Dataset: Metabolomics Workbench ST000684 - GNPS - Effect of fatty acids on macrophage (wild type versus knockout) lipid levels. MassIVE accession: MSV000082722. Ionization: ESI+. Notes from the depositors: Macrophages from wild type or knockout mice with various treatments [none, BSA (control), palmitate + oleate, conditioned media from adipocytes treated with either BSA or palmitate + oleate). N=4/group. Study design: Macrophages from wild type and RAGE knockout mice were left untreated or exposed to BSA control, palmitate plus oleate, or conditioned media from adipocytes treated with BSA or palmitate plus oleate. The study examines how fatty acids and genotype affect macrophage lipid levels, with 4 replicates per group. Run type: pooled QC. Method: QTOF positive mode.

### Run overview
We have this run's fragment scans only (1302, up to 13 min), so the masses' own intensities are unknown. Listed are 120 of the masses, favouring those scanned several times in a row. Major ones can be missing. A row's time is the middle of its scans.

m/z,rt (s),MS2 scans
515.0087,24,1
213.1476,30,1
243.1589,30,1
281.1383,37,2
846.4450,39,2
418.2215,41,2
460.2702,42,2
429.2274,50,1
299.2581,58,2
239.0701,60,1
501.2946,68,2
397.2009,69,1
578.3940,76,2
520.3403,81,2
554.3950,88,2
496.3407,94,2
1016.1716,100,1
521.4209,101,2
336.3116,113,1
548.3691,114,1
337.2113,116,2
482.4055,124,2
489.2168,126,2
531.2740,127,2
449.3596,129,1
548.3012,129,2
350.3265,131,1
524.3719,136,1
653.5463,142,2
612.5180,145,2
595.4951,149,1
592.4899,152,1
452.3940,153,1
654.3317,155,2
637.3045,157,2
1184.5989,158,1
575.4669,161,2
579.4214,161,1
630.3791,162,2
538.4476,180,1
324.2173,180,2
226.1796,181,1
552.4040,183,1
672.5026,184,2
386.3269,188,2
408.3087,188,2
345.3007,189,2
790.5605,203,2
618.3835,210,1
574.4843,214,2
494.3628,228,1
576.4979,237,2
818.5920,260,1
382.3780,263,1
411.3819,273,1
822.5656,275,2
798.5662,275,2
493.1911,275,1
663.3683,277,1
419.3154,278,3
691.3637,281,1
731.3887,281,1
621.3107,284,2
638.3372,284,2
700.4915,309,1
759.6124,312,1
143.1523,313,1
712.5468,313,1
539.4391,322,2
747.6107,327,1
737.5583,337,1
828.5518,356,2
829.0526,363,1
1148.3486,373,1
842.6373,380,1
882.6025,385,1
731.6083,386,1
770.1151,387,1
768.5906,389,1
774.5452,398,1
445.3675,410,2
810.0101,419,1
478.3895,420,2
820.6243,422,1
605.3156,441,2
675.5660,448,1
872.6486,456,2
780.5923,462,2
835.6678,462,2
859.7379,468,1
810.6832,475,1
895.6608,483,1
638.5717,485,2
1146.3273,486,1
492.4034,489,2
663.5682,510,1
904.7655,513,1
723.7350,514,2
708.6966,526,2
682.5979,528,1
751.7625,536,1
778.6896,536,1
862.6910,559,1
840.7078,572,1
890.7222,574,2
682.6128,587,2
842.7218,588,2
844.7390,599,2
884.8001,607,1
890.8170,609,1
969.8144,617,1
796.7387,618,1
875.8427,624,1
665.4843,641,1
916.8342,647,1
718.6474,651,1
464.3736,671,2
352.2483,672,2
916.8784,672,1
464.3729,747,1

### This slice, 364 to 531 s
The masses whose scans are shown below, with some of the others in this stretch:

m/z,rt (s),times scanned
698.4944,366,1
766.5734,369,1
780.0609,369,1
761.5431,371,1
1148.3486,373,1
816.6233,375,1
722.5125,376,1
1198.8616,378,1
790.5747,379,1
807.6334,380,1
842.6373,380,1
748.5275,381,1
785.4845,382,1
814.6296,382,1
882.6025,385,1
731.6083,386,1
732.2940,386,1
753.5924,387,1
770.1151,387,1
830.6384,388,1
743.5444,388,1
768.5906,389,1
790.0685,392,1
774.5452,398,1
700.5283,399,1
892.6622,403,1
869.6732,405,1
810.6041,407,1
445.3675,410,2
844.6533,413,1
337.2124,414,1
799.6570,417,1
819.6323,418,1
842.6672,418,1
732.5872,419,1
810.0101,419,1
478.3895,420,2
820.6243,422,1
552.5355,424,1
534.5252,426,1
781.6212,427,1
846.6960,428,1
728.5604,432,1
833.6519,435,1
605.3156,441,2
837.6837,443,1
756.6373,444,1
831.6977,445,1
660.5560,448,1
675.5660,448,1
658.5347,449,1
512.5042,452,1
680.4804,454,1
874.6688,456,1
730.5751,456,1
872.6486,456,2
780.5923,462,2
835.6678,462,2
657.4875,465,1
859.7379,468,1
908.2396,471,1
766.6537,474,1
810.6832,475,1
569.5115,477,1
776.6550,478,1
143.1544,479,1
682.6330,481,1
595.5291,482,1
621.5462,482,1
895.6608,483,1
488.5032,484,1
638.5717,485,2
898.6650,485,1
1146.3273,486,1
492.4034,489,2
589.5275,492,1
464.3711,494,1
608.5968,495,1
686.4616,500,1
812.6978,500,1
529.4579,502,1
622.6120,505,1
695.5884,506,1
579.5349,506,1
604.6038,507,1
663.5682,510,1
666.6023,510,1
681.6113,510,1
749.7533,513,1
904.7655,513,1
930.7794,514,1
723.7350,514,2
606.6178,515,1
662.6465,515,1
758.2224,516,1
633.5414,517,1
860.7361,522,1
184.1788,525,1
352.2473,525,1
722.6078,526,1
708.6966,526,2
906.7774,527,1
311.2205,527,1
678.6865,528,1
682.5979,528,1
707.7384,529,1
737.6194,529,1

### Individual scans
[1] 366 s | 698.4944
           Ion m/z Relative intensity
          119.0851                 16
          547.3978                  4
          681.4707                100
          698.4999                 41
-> Tentative composition C42H68NO7+.
Assigned peaks: m/z 119.0851 C9H11+; m/z 681.4707 C42H65O7+ (loss of NH3); m/z 698.4999 precursor
Candidates for C42H64O7 [M+NH4]+, with the chance of each: CCCCCCCCCCCCCCCCCC(=O)OCC(O)C1OC(c2ccc(C)c(C)c2)OC2COC(c3ccc(C)c(C)c3)OC21: 0.14; other: 0.86

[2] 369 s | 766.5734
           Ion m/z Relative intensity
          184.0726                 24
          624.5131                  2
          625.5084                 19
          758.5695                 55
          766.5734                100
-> The ion is C44H81NO7P+.

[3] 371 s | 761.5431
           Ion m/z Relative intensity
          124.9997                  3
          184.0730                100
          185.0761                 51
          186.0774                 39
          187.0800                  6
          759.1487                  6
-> Tentative composition C40H78N2O9P+.
Assigned peaks: m/z 184.0730 C5H15NO4P+; m/z 185.0761 C4H13N2O6+; m/z 186.0774 C11H10N2O+•

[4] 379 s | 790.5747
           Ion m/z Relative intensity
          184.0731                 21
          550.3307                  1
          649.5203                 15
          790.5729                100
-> Probably PC O-38:7, C46H80NO7P, as [M+H]+.
Assigned peaks: m/z 184.0731 C5H15NO4P+; m/z 550.3307 C30H49NO6P+; m/z 649.5203 C43H69O4+; m/z 790.5729 precursor

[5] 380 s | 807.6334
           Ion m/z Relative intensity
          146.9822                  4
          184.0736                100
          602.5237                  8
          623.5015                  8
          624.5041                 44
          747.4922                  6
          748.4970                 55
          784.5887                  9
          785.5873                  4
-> A weak lead: SM 42:5;O2, C47H87N2O6P, [M+H]+.
Assigned peaks: m/z 184.0736 C5H15NO4P+; m/z 602.5237 C35H73NO4P+

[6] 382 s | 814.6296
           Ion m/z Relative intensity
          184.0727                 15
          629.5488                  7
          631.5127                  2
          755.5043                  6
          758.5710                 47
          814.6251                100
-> Tentative composition C46H89NO8P+.
Assigned peaks: m/z 184.0727 C5H15NO4P+; m/z 629.5488 C41H73O4+; m/z 758.5710 C42H81NO8P+ (loss of C4H8); m/z 814.6251 precursor

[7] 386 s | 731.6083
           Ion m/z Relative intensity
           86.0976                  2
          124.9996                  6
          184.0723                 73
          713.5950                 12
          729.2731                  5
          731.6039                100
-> Fragments are those of a sphingomyelin. Mass fits SM 36:1;O2, C41H83N2O6P, as [M+H]+.
Assigned peaks: m/z 124.9996 C2H6O4P+; m/z 184.0723 C5H15NO4P+; m/z 713.5950 C41H82N2O5P+ (loss of H2O); m/z 731.6039 precursor

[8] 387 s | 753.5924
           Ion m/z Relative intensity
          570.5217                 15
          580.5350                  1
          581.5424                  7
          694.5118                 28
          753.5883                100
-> Appears at about the same time as scan 7, and the two masses fit one molecule, C41H83N2O6P, as [M+H]+ there and [M+Na]+ here. Probably SM 36:1;O2, C41H83N2O6P, as [M+Na]+.
Assigned peaks: m/z 694.5118 C38H74NNaO6P+ (loss of C3H9N); m/z 753.5883 precursor

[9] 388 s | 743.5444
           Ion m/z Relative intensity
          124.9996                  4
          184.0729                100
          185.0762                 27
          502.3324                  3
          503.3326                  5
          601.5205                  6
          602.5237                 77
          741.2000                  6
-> Tentative composition C41H77NO8P+. Likely class: Glycerophospholipids. What was isolated is the M+1 isotope of that ion.

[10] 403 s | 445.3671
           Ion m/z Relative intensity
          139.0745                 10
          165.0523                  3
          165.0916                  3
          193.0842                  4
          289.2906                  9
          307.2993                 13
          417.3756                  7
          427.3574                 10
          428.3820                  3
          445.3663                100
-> Candidate ion formulas, none certain: C29H49O3+ 0.90. If C29H49O3+: assigned ions: 427.3574 C29H47O2+, 307.2993 C21H39O+, 165.0916 C10H13O2+, 139.0745 C8H11O2+.

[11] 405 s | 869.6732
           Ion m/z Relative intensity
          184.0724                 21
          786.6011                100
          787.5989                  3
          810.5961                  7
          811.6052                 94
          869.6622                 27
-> Ion C49H94N2O8P+, likely [M+NH4]+ of C49H90NO8P; structure open.
Assigned peaks: m/z 184.0724 C5H15NO4P+; m/z 786.6011 C44H85NO8P+ (loss of C5H9N); m/z 810.5961 C46H85NO8P+ (loss of C3H9N); m/z 811.6052 C46H86NO8P+•; m/z 869.6622 precursor

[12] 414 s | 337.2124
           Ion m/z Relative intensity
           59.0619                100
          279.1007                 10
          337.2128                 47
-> Tentative composition C18H29N2O4+. Some main peaks are unassigned, so the spectrum may be mixed.

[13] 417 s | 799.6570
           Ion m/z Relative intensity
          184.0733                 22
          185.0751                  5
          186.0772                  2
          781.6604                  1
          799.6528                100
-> A weak lead: SM 41:3;O2, C46H89N2O6P, [M+H]+. What was isolated is the M+2 isotope of that ion.

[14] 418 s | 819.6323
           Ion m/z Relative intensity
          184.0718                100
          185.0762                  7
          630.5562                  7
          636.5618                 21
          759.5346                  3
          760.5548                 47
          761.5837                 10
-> Tentative composition C46H89N2NaO6P+. This ion alone may not settle the call.

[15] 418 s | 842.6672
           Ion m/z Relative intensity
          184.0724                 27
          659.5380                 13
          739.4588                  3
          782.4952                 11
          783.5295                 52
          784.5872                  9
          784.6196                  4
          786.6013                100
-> Ion C48H93NO8P+, likely [M+H]+ of C48H92NO8P; structure open. Likely class: Glycerophospholipids.
Assigned peaks: m/z 184.0724 C5H15NO4P+; m/z 659.5380 C38H76O6P+; m/z 784.5872 C44H83NO8P+ (loss of C4H10); m/z 786.6013 C44H85NO8P+ (loss of C4H8)

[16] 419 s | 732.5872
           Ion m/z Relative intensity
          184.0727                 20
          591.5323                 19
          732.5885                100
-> Probably PC O-33:1, C41H82NO7P, as [M+H]+.
Assigned peaks: m/z 184.0727 C5H15NO4P+; m/z 591.5323 C38H71O4+; m/z 732.5885 precursor

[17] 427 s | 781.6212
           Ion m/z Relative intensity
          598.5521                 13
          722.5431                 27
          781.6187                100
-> Ion C43H87N2NaO6P+, likely [M+Na]+ of C43H87N2O6P; structure open. Likely class: Sphingolipids.
Assigned peaks: m/z 722.5431 C40H78NNaO6P+ (loss of C3H9N); m/z 781.6187 precursor

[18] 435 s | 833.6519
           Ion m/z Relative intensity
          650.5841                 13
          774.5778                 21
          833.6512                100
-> Probably SM 42:3;O2, C47H91N2O6P, as [M+Na]+.
Assigned peaks: m/z 774.5778 C44H82NNaO6P+ (loss of C3H9N); m/z 833.6512 precursor

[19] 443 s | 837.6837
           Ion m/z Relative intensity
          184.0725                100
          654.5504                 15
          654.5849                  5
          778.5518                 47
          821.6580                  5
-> Probably SM 44:4;O2, C49H93N2O6P, as [M+H]+.
Assigned peaks: m/z 184.0725 C5H15NO4P+

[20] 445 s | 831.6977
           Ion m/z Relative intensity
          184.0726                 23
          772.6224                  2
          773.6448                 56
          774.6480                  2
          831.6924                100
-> The ion is C47H96N2O7P+. A better scan would help confirm this.

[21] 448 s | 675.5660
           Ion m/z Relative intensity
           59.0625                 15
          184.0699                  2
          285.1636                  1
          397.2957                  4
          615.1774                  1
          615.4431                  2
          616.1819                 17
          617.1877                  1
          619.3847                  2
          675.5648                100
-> Tentative composition C41H75N2O5+. This ion alone may not settle the call.

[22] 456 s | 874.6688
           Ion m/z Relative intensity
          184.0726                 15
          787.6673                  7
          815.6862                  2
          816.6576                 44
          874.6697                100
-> Tentative composition C52H93NO7P+.
Assigned peaks: m/z 184.0726 C5H15NO4P+; m/z 816.6576 C50H91NO5P+ (loss of C2H2O2); m/z 874.6697 precursor

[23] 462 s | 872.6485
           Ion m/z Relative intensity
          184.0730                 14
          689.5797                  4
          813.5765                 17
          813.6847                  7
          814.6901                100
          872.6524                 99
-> The ion is C50H92NNaO7P+.

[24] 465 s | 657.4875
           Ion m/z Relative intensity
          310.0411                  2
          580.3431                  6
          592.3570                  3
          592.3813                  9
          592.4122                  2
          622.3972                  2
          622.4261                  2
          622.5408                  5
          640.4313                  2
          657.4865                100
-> Tentative composition C39H70KO5+. This ion alone may not settle the call.

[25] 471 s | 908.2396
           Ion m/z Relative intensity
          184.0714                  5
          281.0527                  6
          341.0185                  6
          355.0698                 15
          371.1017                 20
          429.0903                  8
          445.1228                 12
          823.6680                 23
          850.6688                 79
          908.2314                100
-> Reads as siloxane background ion. A better scan would help confirm this.

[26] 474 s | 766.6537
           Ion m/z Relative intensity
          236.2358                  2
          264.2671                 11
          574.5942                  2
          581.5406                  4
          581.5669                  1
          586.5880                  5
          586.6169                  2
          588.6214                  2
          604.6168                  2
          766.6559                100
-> Ion C46H88NO7+, likely [M+H-H2O]+ of C46H89NO8; structure open. A better scan would help confirm this.
Assigned peaks: m/z 236.2358 C16H30N+; m/z 264.2671 C18H34N+; m/z 574.5942 C39H76NO+; m/z 586.5880 C40H76NO+; m/z 766.6559 precursor

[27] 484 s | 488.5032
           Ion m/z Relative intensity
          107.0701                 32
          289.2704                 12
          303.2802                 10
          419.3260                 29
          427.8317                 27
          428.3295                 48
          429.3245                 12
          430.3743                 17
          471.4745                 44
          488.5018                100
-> Mass differences fit NH3 to 471.4745. Small ions: 107.0701 C4H11O3+.

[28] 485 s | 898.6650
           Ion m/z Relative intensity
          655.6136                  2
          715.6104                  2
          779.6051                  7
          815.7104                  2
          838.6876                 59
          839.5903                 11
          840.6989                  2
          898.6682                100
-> Tentative composition C52H94NNaO7P+.

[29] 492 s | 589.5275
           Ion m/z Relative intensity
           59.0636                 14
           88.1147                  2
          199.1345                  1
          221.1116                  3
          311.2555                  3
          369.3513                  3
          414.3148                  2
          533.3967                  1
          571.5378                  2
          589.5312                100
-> Tentative composition C37H69N2O3+. This ion alone may not settle the call.

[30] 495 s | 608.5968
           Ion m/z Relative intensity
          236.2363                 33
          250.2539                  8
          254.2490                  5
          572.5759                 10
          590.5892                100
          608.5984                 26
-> A weak lead: Cer 39:1;O2, C39H77NO3, [M+H]+.
Assigned peaks: m/z 236.2363 C16H30N+; m/z 572.5759 C39H74NO+ (loss of 2 H2O); m/z 590.5892 C39H76NO2+ (loss of H2O); m/z 608.5984 precursor

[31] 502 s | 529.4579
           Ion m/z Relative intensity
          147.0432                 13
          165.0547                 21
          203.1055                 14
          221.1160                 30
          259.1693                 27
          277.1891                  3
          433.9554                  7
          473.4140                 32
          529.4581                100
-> The ion is C35H61O3+.
Assigned peaks: m/z 147.0432 C9H7O2+; m/z 165.0547 C9H9O3+; m/z 203.1055 C13H15O2+; m/z 221.1160 C13H17O3+; m/z 259.1693 C17H23O2+; m/z 529.4581 precursor

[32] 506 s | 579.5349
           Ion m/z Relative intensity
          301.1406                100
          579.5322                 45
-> Tentative composition C37H71O4+. This ion alone may not settle the call.

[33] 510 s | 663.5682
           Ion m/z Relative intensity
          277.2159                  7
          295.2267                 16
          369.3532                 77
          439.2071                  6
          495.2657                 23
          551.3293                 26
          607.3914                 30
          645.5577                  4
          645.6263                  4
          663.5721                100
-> Ion C45H75O3+, likely [M+H]+ of C45H74O3; structure open.

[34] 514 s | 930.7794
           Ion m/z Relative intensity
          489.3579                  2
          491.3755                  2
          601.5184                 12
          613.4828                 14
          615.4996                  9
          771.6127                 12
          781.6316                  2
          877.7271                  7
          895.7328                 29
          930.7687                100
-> Ion C57H104NO8+, likely [M+NH4]+ of C57H100O8; structure open. Likely class: Glycerolipids.
Assigned peaks: m/z 489.3579 C30H49O5+; m/z 601.5184 C39H69O4+; m/z 613.4828 C39H65O5+; m/z 615.4996 C39H67O5+; m/z 771.6127 C48H83O7+; m/z 877.7271 C57H97O6+ (loss of 2 H2O + NH3); m/z 895.7328 C57H99O7+ (loss of H2O + NH3); m/z 930.7687 precursor

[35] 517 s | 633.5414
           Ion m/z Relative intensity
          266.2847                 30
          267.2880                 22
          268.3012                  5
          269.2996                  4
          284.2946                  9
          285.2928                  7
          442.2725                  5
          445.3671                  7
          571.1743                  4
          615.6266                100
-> Tentative composition C38H74NaO5+. This ion alone may not settle the call.

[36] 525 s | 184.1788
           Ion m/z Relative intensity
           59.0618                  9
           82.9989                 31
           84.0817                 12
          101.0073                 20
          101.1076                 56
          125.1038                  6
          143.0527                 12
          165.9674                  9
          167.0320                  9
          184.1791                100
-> Tentative composition C10H22N3+.

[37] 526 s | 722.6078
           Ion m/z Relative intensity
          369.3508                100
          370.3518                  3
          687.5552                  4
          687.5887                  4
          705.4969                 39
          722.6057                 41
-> Probably CE 20:4;O2, C47H76O4, as [M+NH4]+. A better scan would help confirm this.
Assigned peaks: m/z 369.3508 C27H45+; m/z 722.6057 precursor

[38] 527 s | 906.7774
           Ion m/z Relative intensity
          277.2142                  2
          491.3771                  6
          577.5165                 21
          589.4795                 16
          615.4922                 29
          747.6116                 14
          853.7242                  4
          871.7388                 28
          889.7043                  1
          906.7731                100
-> The ion is C55H104NO8+. Likely class: Glycerolipids.
Assigned peaks: m/z 277.2142 C18H29O2+; m/z 491.3771 C33H49NO2+•; m/z 577.5165 C37H69O4+; m/z 589.4795 C37H65O5+; m/z 747.6116 C46H83O7+; m/z 853.7242 C55H97O6+ (loss of 2 H2O + NH3); m/z 871.7388 C55H99O7+ (loss of H2O + NH3); m/z 906.7731 precursor

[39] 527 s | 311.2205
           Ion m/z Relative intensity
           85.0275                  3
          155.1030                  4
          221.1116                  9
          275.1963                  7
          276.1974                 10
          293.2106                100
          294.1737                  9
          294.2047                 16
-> A weak lead: FA 18:3;O2, C18H30O4, [M+H]+. A better scan would help confirm this.
Assigned peaks: m/z 293.2106 C18H29O3+ (loss of H2O)

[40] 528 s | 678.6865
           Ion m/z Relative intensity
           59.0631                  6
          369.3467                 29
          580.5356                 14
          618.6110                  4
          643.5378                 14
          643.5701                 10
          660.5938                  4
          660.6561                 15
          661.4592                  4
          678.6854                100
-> No confident match or formula.

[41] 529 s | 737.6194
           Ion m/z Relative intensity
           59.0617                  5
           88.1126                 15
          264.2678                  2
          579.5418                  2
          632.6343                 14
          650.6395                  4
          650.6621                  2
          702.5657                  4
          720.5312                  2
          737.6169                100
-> Tentative composition C47H81N2O4+. This ion alone may not settle the call.

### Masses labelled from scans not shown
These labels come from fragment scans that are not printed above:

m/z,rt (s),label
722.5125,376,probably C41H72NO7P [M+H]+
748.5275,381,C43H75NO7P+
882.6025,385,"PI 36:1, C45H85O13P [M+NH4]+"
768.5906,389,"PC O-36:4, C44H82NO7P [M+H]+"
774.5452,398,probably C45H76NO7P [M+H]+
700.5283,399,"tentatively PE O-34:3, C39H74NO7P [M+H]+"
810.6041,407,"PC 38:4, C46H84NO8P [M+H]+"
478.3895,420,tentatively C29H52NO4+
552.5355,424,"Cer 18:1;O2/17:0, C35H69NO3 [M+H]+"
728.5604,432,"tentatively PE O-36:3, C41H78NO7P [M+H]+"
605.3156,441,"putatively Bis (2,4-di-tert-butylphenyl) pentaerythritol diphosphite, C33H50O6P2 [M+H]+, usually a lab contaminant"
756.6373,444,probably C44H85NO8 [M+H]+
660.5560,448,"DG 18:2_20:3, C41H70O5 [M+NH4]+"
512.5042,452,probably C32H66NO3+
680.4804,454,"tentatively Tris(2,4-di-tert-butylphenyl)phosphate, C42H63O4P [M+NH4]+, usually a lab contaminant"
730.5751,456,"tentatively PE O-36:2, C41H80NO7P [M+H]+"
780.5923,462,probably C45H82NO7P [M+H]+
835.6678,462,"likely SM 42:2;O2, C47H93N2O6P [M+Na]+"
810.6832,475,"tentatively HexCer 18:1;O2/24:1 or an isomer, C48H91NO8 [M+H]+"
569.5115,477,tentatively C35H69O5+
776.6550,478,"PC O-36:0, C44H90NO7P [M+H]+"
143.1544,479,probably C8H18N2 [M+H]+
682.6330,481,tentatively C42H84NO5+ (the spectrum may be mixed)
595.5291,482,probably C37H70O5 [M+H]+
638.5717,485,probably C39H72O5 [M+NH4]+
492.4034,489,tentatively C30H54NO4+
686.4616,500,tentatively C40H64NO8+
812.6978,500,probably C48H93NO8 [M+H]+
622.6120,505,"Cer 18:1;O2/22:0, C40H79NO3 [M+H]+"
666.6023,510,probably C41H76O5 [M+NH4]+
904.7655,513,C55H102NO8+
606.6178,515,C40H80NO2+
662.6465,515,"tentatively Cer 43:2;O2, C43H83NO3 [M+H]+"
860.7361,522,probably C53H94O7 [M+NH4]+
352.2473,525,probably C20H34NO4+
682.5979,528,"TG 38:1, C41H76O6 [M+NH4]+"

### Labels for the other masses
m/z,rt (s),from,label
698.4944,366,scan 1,tentatively C42H68NO7+
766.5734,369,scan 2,probably C44H81NO7P+
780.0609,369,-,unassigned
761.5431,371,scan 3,tentatively C40H78N2O9P+
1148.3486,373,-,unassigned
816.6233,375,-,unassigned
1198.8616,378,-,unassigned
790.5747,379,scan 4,"likely PC O-38:7, C46H80NO7P [M+H]+"
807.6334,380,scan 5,"tentatively SM 42:5;O2, C47H87N2O6P [M+H]+"
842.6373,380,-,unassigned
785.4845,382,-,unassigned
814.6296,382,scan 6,tentatively C46H89NO8P+
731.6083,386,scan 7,"SM 36:1;O2, C41H83N2O6P [M+H]+"
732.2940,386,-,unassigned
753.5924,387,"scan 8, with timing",probably [M+Na]+ of the molecule that gives 731.6083 (SM 36:1;O2)
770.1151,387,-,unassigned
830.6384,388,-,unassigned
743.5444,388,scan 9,perhaps an isotope peak of C41H77NO8P+
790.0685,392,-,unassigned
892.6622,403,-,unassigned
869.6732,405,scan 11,probably C49H90NO8P [M+NH4]+
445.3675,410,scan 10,unassigned
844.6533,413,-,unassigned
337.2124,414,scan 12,tentatively C18H29N2O4+ (the spectrum may be mixed)
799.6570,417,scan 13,perhaps an isotope peak of C46H90N2O6P+
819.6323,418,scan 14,tentatively C46H89N2NaO6P+
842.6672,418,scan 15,probably C48H92NO8P [M+H]+
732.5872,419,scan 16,"likely PC O-33:1, C41H82NO7P [M+H]+"
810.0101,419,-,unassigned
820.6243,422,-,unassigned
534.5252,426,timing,probably [M+H-H2O]+ of the molecule that gives 552.5355 (Cer 18:1;O2/17:0)
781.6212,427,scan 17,probably C43H87N2O6P [M+Na]+
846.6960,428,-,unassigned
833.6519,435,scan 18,"likely SM 42:3;O2, C47H91N2O6P [M+Na]+"
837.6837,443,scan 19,"likely SM 44:4;O2, C49H93N2O6P [M+H]+"
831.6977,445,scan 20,probably C47H96N2O7P+
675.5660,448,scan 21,tentatively C41H75N2O5+
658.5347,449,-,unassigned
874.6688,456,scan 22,tentatively C52H93NO7P+
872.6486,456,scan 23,probably C50H92NNaO7P+
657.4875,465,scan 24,tentatively C39H70KO5+
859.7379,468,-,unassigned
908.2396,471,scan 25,probably a siloxane background ion
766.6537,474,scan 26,probably C46H89NO8 [M+H-H2O]+
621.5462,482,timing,probably [M+H]+ of the molecule that gives 638.5717 (C39H72O5)
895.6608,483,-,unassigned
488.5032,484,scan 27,unassigned
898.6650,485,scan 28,tentatively C52H94NNaO7P+
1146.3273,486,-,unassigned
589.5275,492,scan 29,tentatively C37H69N2O3+
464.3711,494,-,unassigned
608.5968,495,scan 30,"tentatively Cer 39:1;O2, C39H77NO3 [M+H]+"
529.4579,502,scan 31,C35H61O3+
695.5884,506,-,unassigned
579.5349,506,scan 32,tentatively C37H71O4+
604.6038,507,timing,probably [M+H-H2O]+ of the molecule that gives 622.6120 (Cer 18:1;O2/22:0)
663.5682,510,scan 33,probably C45H74O3 [M+H]+
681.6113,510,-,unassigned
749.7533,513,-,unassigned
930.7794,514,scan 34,probably C57H100O8 [M+NH4]+
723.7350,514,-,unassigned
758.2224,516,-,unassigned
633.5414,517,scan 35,tentatively C38H74NaO5+
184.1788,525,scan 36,tentatively C10H22N3+
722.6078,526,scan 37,"likely CE 20:4;O2, C47H76O4 [M+NH4]+"
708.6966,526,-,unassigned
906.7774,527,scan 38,C55H104NO8+
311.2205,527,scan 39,"tentatively FA 18:3;O2, C18H30O4 [M+H]+"
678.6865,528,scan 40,unassigned
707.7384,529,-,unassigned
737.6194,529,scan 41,tentatively C47H81N2O4+

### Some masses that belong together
- At 386 s, 2 masses probably come from one molecule, SM 36:1;O2 (C41H83N2O6P): 731.6083 [M+H]+ and 753.5924 [M+Na]+.
- At 424 s, 2 masses probably come from one molecule, Cer 18:1;O2/17:0 (C35H69NO3): 552.5355 [M+H]+ and 534.5252 [M+H-H2O]+.
- At 485 s, 2 masses probably come from one molecule, C39H72O5: 638.5717 [M+NH4]+ and 621.5462 [M+H]+.
- At 505 s, 2 masses probably come from one molecule, Cer 18:1;O2/22:0 (C40H79NO3): 622.6120 [M+H]+ and 604.6038 [M+H-H2O]+.